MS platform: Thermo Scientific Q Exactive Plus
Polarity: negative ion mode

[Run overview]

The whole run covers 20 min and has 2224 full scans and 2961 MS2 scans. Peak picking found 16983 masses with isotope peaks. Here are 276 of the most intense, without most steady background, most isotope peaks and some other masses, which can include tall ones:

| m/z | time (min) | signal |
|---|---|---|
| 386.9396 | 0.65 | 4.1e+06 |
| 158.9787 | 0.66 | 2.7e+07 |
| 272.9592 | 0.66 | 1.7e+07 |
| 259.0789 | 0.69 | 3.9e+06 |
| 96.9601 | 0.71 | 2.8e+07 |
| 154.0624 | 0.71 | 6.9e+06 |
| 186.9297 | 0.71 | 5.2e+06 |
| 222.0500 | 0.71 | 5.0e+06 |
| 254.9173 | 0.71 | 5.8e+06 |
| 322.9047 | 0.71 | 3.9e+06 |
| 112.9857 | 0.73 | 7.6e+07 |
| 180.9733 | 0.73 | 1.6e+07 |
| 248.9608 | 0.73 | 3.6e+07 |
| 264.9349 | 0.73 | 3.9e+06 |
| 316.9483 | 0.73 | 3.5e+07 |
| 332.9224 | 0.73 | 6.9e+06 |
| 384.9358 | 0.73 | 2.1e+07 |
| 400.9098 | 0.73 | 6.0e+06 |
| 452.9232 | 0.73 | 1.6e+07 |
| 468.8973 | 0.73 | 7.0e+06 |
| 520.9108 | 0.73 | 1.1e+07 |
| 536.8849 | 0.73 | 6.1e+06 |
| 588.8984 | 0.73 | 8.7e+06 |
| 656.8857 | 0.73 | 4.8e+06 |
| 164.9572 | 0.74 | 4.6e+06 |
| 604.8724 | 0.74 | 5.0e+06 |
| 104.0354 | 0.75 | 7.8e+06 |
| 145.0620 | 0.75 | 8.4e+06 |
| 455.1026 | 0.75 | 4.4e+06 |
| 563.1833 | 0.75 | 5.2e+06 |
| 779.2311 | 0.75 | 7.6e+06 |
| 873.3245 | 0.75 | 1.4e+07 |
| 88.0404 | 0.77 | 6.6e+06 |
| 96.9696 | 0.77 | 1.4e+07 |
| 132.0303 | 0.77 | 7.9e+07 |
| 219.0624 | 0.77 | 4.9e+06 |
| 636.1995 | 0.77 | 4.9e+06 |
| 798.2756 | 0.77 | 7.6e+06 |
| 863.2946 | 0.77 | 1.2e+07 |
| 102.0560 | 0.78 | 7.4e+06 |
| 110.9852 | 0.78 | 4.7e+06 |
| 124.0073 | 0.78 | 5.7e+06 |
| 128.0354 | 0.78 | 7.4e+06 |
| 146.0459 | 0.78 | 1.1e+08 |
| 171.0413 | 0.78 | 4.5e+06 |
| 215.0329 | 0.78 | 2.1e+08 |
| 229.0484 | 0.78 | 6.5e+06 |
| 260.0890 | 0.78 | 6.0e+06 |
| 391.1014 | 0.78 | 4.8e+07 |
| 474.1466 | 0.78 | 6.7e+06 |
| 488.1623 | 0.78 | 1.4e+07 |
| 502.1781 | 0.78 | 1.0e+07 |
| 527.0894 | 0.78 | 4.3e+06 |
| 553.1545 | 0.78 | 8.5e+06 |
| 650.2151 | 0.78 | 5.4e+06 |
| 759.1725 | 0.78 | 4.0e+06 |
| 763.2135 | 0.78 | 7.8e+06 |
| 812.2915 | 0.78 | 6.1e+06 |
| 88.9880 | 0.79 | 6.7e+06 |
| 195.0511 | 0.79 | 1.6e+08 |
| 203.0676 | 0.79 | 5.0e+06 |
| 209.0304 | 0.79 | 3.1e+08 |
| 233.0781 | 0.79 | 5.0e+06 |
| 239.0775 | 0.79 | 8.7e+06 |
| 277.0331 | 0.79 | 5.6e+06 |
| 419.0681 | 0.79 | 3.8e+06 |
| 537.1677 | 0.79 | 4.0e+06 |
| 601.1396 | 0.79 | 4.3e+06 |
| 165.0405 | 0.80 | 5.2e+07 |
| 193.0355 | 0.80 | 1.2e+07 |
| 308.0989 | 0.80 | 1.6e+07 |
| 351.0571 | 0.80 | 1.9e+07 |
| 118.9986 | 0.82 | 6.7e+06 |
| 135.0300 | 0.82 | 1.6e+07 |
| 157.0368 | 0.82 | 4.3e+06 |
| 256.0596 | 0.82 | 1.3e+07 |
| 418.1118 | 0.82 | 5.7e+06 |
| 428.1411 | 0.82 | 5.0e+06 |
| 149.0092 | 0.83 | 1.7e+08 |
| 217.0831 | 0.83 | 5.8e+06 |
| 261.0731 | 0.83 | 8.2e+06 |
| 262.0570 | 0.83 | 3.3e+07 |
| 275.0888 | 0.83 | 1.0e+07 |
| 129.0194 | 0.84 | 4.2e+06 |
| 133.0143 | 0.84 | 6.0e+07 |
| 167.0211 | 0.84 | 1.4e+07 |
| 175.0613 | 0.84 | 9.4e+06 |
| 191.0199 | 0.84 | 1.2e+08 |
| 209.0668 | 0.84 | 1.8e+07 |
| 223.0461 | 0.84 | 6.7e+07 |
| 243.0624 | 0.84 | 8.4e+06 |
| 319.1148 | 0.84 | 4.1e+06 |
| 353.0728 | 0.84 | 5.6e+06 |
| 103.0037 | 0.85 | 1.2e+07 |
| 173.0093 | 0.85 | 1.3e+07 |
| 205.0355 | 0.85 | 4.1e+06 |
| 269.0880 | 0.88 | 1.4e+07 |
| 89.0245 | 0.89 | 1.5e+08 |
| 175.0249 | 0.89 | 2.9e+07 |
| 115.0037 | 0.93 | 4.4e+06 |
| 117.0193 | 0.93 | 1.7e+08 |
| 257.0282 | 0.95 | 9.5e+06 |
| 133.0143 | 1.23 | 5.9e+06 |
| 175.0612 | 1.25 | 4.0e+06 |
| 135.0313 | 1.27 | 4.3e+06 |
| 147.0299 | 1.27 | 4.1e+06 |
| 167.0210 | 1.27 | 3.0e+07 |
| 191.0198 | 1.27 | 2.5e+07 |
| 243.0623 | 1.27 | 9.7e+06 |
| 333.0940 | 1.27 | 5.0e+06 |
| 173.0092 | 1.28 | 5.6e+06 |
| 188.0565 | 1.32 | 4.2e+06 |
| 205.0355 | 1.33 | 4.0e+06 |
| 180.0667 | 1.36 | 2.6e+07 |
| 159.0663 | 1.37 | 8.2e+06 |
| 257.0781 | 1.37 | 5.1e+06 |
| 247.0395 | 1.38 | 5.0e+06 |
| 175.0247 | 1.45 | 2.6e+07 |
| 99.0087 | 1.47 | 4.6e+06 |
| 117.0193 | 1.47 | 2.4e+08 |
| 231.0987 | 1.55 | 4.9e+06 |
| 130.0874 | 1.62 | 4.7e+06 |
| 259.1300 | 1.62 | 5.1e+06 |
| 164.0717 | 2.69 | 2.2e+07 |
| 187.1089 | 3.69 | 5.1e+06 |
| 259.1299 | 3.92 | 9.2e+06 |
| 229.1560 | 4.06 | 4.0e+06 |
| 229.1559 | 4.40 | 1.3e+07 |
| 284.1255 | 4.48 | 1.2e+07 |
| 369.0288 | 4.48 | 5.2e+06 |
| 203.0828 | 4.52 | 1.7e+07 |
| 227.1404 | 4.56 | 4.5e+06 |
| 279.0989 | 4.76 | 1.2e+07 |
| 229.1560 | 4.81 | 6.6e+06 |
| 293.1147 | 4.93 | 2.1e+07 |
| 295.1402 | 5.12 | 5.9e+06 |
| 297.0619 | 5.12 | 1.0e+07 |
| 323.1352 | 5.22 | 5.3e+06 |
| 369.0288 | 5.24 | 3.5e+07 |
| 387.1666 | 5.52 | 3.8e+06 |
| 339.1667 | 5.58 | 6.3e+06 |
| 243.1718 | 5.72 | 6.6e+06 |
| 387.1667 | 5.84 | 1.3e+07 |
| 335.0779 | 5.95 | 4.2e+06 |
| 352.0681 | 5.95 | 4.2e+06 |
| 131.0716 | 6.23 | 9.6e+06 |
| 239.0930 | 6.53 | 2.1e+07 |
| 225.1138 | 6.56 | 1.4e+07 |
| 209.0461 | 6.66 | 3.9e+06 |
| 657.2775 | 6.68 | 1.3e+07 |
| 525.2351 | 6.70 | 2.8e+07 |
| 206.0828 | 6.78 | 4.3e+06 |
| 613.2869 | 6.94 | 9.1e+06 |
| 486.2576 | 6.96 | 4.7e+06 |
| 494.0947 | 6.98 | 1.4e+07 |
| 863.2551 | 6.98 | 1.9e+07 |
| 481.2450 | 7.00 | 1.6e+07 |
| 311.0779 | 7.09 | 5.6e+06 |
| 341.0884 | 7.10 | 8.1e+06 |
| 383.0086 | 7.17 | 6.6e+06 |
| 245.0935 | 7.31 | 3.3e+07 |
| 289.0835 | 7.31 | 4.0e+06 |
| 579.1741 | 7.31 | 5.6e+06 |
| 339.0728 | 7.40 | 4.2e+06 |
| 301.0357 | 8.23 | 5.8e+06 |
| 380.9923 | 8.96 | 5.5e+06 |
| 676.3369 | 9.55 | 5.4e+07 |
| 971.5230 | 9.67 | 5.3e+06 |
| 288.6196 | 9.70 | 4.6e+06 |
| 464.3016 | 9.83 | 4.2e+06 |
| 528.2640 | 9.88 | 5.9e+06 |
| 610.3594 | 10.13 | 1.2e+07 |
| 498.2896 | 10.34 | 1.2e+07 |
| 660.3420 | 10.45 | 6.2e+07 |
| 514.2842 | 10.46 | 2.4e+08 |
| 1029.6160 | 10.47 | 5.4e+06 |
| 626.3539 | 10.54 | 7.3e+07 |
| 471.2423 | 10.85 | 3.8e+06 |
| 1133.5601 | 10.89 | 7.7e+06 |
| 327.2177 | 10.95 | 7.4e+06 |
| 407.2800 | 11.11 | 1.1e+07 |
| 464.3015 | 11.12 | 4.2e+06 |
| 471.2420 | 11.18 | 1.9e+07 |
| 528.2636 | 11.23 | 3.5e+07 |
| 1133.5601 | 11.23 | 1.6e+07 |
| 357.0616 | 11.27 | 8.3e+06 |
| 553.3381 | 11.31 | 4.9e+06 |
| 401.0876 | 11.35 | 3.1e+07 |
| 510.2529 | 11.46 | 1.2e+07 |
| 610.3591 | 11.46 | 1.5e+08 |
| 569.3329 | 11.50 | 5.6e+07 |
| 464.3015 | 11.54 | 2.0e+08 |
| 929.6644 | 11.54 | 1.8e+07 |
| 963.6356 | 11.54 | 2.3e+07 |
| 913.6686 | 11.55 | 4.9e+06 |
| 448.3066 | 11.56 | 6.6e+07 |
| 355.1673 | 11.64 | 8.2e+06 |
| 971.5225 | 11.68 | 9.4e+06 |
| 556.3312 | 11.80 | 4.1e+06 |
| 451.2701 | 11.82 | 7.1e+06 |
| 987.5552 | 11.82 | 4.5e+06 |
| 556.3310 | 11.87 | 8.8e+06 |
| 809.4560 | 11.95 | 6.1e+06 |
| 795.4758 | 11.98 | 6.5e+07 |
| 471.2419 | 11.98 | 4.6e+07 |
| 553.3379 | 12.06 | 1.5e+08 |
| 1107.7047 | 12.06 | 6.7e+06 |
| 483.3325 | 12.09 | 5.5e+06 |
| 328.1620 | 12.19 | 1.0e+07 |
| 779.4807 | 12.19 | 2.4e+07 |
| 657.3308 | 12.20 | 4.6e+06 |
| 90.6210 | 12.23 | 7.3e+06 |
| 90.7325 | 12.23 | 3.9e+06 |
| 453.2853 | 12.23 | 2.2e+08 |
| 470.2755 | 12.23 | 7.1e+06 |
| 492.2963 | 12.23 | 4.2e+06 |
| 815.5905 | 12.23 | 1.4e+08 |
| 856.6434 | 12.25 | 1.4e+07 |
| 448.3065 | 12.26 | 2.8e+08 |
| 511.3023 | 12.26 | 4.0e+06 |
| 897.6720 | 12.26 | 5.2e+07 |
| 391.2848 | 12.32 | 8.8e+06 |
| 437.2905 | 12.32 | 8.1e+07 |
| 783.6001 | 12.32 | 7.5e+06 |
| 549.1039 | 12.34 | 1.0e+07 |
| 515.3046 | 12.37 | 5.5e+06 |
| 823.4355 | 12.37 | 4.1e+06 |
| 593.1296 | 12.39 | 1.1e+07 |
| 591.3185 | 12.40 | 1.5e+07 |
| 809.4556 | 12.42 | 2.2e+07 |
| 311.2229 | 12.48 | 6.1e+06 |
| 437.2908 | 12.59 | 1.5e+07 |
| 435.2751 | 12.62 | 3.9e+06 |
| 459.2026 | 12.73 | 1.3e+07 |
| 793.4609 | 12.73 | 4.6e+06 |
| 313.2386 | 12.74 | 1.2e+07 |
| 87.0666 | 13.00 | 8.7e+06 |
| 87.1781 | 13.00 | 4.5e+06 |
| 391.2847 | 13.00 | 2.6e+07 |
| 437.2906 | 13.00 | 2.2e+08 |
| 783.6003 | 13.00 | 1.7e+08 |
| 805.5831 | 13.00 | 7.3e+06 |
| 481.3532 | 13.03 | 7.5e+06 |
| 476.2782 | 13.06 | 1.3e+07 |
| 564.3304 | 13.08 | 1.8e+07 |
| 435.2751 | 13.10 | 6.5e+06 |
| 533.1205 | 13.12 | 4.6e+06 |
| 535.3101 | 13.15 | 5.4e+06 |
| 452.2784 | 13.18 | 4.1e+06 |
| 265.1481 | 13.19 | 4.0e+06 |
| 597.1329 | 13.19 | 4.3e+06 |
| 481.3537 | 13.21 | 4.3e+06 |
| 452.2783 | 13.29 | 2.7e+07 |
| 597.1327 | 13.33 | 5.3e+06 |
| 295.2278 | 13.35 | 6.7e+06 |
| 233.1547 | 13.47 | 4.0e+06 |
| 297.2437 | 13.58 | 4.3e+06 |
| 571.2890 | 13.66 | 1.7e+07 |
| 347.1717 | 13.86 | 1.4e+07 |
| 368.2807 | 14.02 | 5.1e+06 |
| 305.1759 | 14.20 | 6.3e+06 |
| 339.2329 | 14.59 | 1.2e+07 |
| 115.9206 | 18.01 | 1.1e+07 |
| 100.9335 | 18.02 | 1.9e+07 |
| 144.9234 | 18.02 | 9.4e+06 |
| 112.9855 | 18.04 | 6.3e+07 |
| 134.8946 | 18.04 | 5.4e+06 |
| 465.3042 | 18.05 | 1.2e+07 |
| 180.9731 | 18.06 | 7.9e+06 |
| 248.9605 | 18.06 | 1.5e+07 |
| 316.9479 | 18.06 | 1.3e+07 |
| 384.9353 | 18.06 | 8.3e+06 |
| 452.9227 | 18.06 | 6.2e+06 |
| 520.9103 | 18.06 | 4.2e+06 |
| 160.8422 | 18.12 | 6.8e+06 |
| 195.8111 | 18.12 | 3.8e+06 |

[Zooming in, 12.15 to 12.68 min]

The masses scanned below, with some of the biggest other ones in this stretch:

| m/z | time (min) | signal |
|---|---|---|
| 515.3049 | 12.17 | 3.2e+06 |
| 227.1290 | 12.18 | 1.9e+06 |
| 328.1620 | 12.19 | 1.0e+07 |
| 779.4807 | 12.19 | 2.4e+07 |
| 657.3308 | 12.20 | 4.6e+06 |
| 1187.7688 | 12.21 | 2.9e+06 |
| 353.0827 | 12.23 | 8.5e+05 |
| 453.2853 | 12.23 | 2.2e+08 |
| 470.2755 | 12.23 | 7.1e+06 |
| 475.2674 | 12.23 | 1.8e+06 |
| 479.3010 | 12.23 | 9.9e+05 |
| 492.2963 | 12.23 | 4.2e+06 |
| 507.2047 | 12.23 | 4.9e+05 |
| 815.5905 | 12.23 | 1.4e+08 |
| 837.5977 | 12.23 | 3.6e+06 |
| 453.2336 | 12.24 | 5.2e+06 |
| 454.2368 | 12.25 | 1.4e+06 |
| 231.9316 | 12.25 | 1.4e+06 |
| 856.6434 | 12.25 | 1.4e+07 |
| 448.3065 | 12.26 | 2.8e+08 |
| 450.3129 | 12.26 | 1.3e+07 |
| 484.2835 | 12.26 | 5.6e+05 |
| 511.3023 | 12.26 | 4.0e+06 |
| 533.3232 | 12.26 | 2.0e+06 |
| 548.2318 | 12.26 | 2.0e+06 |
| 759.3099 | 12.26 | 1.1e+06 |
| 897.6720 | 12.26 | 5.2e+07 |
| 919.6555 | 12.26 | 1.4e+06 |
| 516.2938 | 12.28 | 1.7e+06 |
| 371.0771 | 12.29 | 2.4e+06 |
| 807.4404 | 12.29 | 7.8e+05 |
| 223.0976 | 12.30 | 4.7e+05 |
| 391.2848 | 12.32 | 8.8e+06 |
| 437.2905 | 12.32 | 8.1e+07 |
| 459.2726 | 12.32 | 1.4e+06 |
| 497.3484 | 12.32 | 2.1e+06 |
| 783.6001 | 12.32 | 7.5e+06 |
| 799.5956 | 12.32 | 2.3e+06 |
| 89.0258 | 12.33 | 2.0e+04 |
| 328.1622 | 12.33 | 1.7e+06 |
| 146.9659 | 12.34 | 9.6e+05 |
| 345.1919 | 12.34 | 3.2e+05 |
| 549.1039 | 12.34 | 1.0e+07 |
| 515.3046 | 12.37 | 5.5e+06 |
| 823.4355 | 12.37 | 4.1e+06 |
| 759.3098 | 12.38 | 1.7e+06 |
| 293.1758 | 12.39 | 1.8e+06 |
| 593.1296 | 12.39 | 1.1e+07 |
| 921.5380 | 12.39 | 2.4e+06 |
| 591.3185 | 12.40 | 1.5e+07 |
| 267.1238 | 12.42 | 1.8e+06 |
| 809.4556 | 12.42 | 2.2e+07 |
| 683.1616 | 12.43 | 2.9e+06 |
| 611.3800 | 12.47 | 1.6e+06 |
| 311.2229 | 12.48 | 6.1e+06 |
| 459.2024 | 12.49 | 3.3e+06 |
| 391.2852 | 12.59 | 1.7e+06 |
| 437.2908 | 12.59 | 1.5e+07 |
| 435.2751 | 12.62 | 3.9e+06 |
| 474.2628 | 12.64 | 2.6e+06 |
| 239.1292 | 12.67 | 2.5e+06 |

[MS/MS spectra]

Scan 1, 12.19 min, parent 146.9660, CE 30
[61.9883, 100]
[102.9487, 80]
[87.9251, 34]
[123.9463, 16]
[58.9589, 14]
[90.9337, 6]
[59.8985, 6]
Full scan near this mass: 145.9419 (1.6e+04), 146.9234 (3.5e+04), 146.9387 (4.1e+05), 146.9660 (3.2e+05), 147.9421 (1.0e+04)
Reads as inorganic or metal-containing ion. The spectrum may be mixed.

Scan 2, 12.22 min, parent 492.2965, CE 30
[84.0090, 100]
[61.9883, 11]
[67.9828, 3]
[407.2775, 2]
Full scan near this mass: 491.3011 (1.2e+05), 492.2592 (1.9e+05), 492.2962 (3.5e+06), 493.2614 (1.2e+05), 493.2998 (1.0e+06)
Best ion formula, uncertain: C27H42NO7-. Another ion of the same compound would help confirm this.
Peaks:
84.0090 C3H2NO2-

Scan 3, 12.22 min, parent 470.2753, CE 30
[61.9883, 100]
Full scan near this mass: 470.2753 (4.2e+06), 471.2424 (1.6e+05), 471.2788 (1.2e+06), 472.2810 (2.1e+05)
Best ion formula, uncertain: C24H40NO8-. This scan alone may not settle the call.

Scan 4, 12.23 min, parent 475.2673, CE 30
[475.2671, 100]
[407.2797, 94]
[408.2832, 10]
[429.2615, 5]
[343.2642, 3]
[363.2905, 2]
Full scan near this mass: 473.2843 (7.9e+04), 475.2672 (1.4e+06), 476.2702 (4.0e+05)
Composition C25H40NaO7-; not identified further. Another ion of the same compound would help confirm this.
Peaks:
407.2797 C24H39O5- (loss of CHNaO2)
429.2615 C24H38NaO5- (loss of CH2O2)
475.2671 C25H40NaO7- precursor

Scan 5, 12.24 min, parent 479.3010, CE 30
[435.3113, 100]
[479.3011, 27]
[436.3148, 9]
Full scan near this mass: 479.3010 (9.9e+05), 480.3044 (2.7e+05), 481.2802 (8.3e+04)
Likely formula C27H44O7 ([M-H]-, ion C27H43O7-). Class: Steroids and steroid derivatives.
Ranked candidates for C27H44O7 [M-H]-:
CC(CCCC(C(=O)O)C(=O)O)C1CCC2C3C(O)CC4CC(O)CCC4(C)C3CC(O)C12C (in silico) (0.10)
not listed (0.90)
Peaks:
435.3113 C26H43O5- (loss of CO2)
479.3011 C27H43O7- precursor

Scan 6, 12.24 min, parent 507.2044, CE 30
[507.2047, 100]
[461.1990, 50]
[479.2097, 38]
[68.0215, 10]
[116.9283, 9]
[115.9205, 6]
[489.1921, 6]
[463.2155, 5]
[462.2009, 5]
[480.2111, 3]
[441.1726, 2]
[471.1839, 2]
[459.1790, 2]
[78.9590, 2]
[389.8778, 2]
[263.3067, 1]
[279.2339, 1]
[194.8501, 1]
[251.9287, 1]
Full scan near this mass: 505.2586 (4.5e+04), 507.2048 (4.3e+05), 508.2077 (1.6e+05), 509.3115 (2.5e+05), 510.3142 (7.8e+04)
Losses from the precursor: H2O to 489.1921, CO to 479.2097, CH2O2 to 461.1990. No confident formula. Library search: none.

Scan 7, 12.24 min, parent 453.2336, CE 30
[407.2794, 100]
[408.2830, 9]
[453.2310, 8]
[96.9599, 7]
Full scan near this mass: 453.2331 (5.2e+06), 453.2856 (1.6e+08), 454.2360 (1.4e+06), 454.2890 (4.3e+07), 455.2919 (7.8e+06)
Best ion formula, uncertain: C24H37O6S-. This scan alone may not settle the call. Much of the strong signal is not assigned to this ion. The spectrum may be mixed.

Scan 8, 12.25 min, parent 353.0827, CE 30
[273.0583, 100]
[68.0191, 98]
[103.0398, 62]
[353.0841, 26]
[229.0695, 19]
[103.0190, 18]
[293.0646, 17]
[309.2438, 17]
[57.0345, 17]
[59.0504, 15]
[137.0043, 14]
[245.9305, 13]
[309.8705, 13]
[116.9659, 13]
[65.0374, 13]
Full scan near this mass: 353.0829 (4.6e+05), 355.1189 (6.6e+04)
Fragments with one fitting formula: 103.0398 C4H7O3-, 59.0504 C3H7O-, 57.0345 C3H5O-. No confident formula. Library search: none.

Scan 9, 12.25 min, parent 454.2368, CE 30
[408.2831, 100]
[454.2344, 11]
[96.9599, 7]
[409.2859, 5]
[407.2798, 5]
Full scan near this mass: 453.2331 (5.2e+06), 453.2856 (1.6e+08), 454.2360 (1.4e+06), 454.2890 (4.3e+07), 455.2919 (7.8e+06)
Best ion formula, uncertain: C24H37O6S-. The selected precursor is its M+1 isotope peak. The spectrum may be mixed.

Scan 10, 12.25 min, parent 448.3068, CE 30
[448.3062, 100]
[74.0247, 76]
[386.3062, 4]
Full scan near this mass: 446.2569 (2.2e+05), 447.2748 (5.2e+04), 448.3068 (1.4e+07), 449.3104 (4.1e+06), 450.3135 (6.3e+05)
Likely Glycoursodeoxycholic acid, CC(CCC(=O)NCC(=O)O)C1CCC2C3C(O)CC4CC(O)CCC4(C)C3CCC12C or a close isomer (C26H43NO5, [M-H]-). Class: Steroids and steroid derivatives.
Peaks:
74.0247 C2H4NO2-
386.3062 C25H40NO2- (loss of CH2O3)
448.3062 C26H42NO5- precursor

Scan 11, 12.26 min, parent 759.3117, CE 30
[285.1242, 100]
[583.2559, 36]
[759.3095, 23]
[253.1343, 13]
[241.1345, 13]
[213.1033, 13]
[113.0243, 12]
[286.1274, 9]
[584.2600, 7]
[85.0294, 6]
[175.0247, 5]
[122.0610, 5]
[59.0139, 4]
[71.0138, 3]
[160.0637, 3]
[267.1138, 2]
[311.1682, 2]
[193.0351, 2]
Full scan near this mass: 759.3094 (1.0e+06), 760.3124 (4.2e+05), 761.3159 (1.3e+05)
Fragments with one fitting formula: 122.0610 C7H8NO-, 113.0243 C5H5O3-, 85.0294 C4H5O2-. No confident formula. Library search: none.

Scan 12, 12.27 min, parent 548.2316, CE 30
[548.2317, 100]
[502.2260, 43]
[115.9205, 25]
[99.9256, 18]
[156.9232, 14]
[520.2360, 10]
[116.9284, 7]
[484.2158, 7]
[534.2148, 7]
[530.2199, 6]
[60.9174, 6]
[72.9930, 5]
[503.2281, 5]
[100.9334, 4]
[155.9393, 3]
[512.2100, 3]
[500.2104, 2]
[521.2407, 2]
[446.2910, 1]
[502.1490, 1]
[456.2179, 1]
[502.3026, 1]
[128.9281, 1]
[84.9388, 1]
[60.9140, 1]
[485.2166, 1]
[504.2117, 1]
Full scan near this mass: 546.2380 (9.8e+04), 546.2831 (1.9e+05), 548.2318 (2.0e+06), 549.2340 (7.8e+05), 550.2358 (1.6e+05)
Losses from the precursor: H2O to 530.2199, CO to 520.2360, CH2O2 to 502.2260, CH2O2 + H2O to 484.2158. Fragments with one fitting formula: 72.9930 C2HO3-. No confident formula. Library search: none.

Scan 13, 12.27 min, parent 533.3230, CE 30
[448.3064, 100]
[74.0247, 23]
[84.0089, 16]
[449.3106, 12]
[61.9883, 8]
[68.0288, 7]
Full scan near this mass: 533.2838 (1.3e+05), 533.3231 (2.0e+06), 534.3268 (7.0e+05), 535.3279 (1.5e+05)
Fragments with one fitting formula: 84.0089 C3H2NO2-, 74.0247 C2H4NO2-. No confident formula. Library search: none.

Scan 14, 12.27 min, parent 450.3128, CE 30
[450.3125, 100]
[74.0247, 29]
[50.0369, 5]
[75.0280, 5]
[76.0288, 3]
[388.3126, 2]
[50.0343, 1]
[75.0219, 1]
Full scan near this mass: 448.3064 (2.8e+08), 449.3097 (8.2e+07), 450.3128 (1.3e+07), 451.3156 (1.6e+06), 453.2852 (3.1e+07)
Best ion formula, uncertain: C26H42NO5-. The selected precursor is its M+2 isotope peak.

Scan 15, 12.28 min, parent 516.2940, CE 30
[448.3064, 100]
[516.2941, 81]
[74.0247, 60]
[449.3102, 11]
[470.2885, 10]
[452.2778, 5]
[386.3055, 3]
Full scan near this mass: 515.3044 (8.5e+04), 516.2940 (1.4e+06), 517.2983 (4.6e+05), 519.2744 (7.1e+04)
Appears at about the same time as scan 10, and the two masses fit one molecule, C26H43NO5, as [M-H]- there and [M-H+HCOONa]- here. So this ion is probably C27H43NNaO7-.
Peaks:
74.0247 C2H4NO2-
448.3064 C26H42NO5- (loss of CHNaO2)
452.2778 C26H39NNaO4- (loss of CH2O2 + H2O)
470.2885 C26H41NNaO5- (loss of CH2O2)
516.2941 C27H43NNaO7- precursor

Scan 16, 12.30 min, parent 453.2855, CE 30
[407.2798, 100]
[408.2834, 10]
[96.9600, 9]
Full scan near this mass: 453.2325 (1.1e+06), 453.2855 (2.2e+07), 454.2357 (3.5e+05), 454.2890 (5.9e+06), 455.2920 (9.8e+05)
Composition C25H41O7-; not identified further. Class: Steroids and steroid derivatives.
Peaks:
407.2798 C24H39O5- (loss of CH2O2)

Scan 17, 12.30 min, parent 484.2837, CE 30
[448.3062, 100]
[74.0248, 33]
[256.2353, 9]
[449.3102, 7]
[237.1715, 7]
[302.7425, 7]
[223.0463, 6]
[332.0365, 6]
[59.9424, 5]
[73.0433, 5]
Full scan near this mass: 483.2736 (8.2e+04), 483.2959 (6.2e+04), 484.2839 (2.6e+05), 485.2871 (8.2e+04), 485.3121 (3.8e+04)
Comes out with scan 10, and the two masses fit one molecule, C26H43NO5, as [M-H]- there and [M+Cl]- here. [M+Cl]- of C26H43NO5; a weak lead is Glycoursodeoxycholic acid, CC(CCC(=O)NCC(=O)O)C1CCC2C3C(O)CC4CC(O)CCC4(C)C3CCC12C or something close to it. Class: Steroids and steroid derivatives.
Peaks:
74.0248 C2H4NO2-
237.1715 C11H25O5-
448.3062 C26H42NO5- (loss of HCl)

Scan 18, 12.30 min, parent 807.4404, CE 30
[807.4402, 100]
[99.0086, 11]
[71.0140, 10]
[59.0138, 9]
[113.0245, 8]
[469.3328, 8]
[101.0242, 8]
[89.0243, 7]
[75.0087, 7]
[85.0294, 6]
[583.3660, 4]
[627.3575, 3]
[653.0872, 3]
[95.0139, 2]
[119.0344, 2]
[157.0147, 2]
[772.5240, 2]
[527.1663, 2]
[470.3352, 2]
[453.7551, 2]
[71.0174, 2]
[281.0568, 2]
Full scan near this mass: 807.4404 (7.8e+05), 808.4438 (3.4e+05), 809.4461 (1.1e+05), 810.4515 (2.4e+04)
Best ion formula, uncertain: C39H67O17-.
Peaks:
59.0138 C2H3O2-
71.0140 C3H3O2-
75.0087 C2H3O3-
85.0294 C4H5O2-
89.0243 C3H5O3-
95.0139 C5H3O2-
99.0086 C4H3O3-
101.0242 C4H5O3-
113.0245 C5H5O3-
119.0344 C4H7O4-
157.0147 C6H5O5-
627.3575 C29H55O14- (loss of C10H12O3)
807.4402 C39H67O17- precursor

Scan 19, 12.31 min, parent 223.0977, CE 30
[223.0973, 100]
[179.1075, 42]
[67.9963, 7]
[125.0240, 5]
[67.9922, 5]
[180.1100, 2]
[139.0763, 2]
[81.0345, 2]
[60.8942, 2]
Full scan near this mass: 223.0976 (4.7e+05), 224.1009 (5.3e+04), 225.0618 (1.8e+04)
Likely formula C12H16O4 ([M-H]-, ion C12H15O4-). Class: Organooxygen compounds.
Ranked candidates for C12H16O4 [M-H]-:
2,4,6-trihydroxyphenylhexan-1-one, CCCCCC(=O)c1c(O)cc(O)cc1O (0.20)
3-methyl-1-(2,4,6-trihydroxyphenyl)pentan-1-one, CCC(C)CC(=O)c1c(O)cc(O)cc1O (0.06)
not listed (0.74)
Peaks:
81.0345 C5H5O- (loss of C7H10O3)
125.0240 C6H5O3- (loss of C6H10O)
139.0763 C8H11O2- (loss of C4H4O2)
179.1075 C11H15O2- (loss of CO2)
223.0973 C12H15O4- precursor

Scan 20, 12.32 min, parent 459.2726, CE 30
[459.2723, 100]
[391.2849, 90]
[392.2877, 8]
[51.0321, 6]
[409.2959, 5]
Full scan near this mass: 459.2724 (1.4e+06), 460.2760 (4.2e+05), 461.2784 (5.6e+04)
Composition C25H40NaO6-; not identified further. Another ion of the same compound would help confirm this.
Peaks:
391.2849 C24H39O4- (loss of CHNaO2)
459.2723 C25H40NaO6- precursor

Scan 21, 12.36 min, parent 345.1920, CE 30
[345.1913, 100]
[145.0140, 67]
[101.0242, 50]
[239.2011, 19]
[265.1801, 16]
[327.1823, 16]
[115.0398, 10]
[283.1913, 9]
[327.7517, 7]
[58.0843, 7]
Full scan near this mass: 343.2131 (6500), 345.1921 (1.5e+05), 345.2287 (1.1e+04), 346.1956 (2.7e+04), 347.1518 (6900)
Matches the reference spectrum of 3-Hydroxytetradecane-1,3,4-tricarboxylate. Formula C17H30O7, ion [M-H]-, structure CCCCCCCCCCC(C(=O)O)C(O)(CCC(=O)O)C(=O)O. Chain isomers are possible. Belongs to Carboxylic acids and derivatives.
Peaks:
101.0242 C4H5O3-
145.0140 C5H5O5-
239.2011 C15H27O2- (loss of C2H2O5)
265.1801 C16H25O3- (loss of CH4O4)
283.1913 C16H27O4- (loss of CH2O3)
327.1823 C17H27O6- (loss of H2O)
345.1913 C17H29O7- precursor

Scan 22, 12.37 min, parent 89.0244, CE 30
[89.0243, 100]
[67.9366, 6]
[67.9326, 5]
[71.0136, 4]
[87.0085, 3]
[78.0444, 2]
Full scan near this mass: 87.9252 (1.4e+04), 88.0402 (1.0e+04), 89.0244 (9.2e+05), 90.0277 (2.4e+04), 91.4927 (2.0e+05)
Likely formula C3H6O3 ([M-H]-, ion C3H5O3-).

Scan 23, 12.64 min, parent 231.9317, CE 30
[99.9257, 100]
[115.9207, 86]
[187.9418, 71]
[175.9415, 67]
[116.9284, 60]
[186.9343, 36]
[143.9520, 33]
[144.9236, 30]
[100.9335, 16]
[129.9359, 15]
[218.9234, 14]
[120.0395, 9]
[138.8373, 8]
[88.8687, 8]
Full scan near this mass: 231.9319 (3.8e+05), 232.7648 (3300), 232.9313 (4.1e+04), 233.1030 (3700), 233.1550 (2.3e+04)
Reads as inorganic or metal-containing ion.

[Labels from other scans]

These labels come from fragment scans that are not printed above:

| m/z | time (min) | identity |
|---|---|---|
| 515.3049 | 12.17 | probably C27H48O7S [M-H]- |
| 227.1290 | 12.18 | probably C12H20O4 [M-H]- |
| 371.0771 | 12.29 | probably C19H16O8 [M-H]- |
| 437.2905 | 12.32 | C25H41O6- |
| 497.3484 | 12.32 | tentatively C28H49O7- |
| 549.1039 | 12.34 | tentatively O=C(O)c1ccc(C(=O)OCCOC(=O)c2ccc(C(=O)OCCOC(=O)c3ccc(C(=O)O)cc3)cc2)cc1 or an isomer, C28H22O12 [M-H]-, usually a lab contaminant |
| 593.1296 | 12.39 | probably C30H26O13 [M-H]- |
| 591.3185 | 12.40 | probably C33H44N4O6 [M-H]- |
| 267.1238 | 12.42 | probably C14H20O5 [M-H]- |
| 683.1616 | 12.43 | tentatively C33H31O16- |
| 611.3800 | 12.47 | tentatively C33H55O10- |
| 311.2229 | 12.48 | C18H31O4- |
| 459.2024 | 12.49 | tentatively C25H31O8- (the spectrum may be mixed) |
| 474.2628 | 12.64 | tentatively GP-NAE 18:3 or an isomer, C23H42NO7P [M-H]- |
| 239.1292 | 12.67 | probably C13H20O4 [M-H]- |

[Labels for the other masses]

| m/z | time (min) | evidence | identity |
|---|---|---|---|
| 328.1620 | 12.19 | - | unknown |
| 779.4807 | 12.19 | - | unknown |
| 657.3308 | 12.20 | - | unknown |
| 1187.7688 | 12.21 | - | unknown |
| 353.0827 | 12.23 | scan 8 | unknown |
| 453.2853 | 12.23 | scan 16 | C25H41O7-, which with 470.2755 and 475.2674 fits [M+HCOO]- of C24H40O5 |
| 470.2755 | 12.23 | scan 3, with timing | probably [M+NO3]- of the molecule that gives 453.2853 (C24H40O5) |
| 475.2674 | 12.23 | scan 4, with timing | probably [M-H+HCOONa]- of the molecule that gives 453.2853 (C24H40O5) |
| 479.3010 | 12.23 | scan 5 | probably C27H44O7 [M-H]- |
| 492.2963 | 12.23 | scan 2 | tentatively C27H42NO7- |
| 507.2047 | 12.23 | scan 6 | unknown |
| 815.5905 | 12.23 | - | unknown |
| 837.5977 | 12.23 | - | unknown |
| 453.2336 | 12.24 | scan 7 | tentatively C24H37O6S- (the spectrum may be mixed) |
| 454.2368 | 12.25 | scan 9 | perhaps an isotope peak of C24H37O6S- |
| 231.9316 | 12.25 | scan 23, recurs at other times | probably an inorganic or metal-containing ion (perhaps background, or a peak's tail) |
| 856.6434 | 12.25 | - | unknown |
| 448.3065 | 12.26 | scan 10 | likely Glycoursodeoxycholic acid or an isomer, C26H43NO5 [M-H]- |
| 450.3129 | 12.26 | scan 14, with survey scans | probably an isotope peak of 448.3065 |
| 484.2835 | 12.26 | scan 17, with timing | probably [M+Cl]- of the molecule that gives 448.3065 (likely Glycoursodeoxycholic acid or an isomer) |
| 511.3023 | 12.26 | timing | probably [M+NO3]- of the molecule that gives 448.3065 (likely Glycoursodeoxycholic acid or an isomer) |
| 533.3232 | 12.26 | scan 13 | unknown |
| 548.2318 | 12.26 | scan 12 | unknown |
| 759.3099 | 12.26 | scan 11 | unknown |
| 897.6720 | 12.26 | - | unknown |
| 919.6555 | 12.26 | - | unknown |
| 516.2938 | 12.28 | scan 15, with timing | probably [M-H+HCOONa]- of the molecule that gives 448.3065 (likely Glycoursodeoxycholic acid or an isomer) |
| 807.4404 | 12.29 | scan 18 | tentatively C39H67O17- |
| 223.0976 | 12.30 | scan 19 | probably C12H16O4 [M-H]- |
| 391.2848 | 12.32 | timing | probably [M-H]- of the molecule that gives 437.2905 (C24H40O4) |
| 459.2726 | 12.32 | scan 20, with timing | probably [M-H+HCOONa]- of the molecule that gives 437.2905 (C24H40O4) |
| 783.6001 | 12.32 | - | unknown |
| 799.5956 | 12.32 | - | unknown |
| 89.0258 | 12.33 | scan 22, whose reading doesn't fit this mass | unknown |
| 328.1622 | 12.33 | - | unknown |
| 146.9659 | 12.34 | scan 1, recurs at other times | probably an inorganic or metal-containing ion (perhaps background, or a peak's tail) |
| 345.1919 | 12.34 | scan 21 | putatively 3-Hydroxytetradecane-1,3,4-tricarboxylate or an isomer, C17H30O7 [M-H]- |
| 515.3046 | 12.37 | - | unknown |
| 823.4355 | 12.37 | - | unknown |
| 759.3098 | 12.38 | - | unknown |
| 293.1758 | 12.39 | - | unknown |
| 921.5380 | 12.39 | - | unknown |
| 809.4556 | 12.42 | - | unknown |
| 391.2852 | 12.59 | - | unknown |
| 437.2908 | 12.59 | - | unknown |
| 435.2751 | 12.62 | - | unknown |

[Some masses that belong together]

- At 12.23 min, 3 masses probably come from one molecule, C24H40O5: 453.2853 [M+HCOO]-, 470.2755 [M+NO3]- and 475.2674 [M-H+HCOONa]-.
- At 12.26 min, 4 masses probably come from one molecule, likely Glycoursodeoxycholic acid or an isomer (C26H43NO5): 448.3065 [M-H]-, 484.2835 [M+Cl]-, 511.3023 [M+NO3]- and 516.2938 [M-H+HCOONa]-.
- At 12.32 min, 3 masses probably come from one molecule, C24H40O4: 437.2905 [M+HCOO]-, 391.2848 [M-H]- and 459.2726 [M-H+HCOONa]-.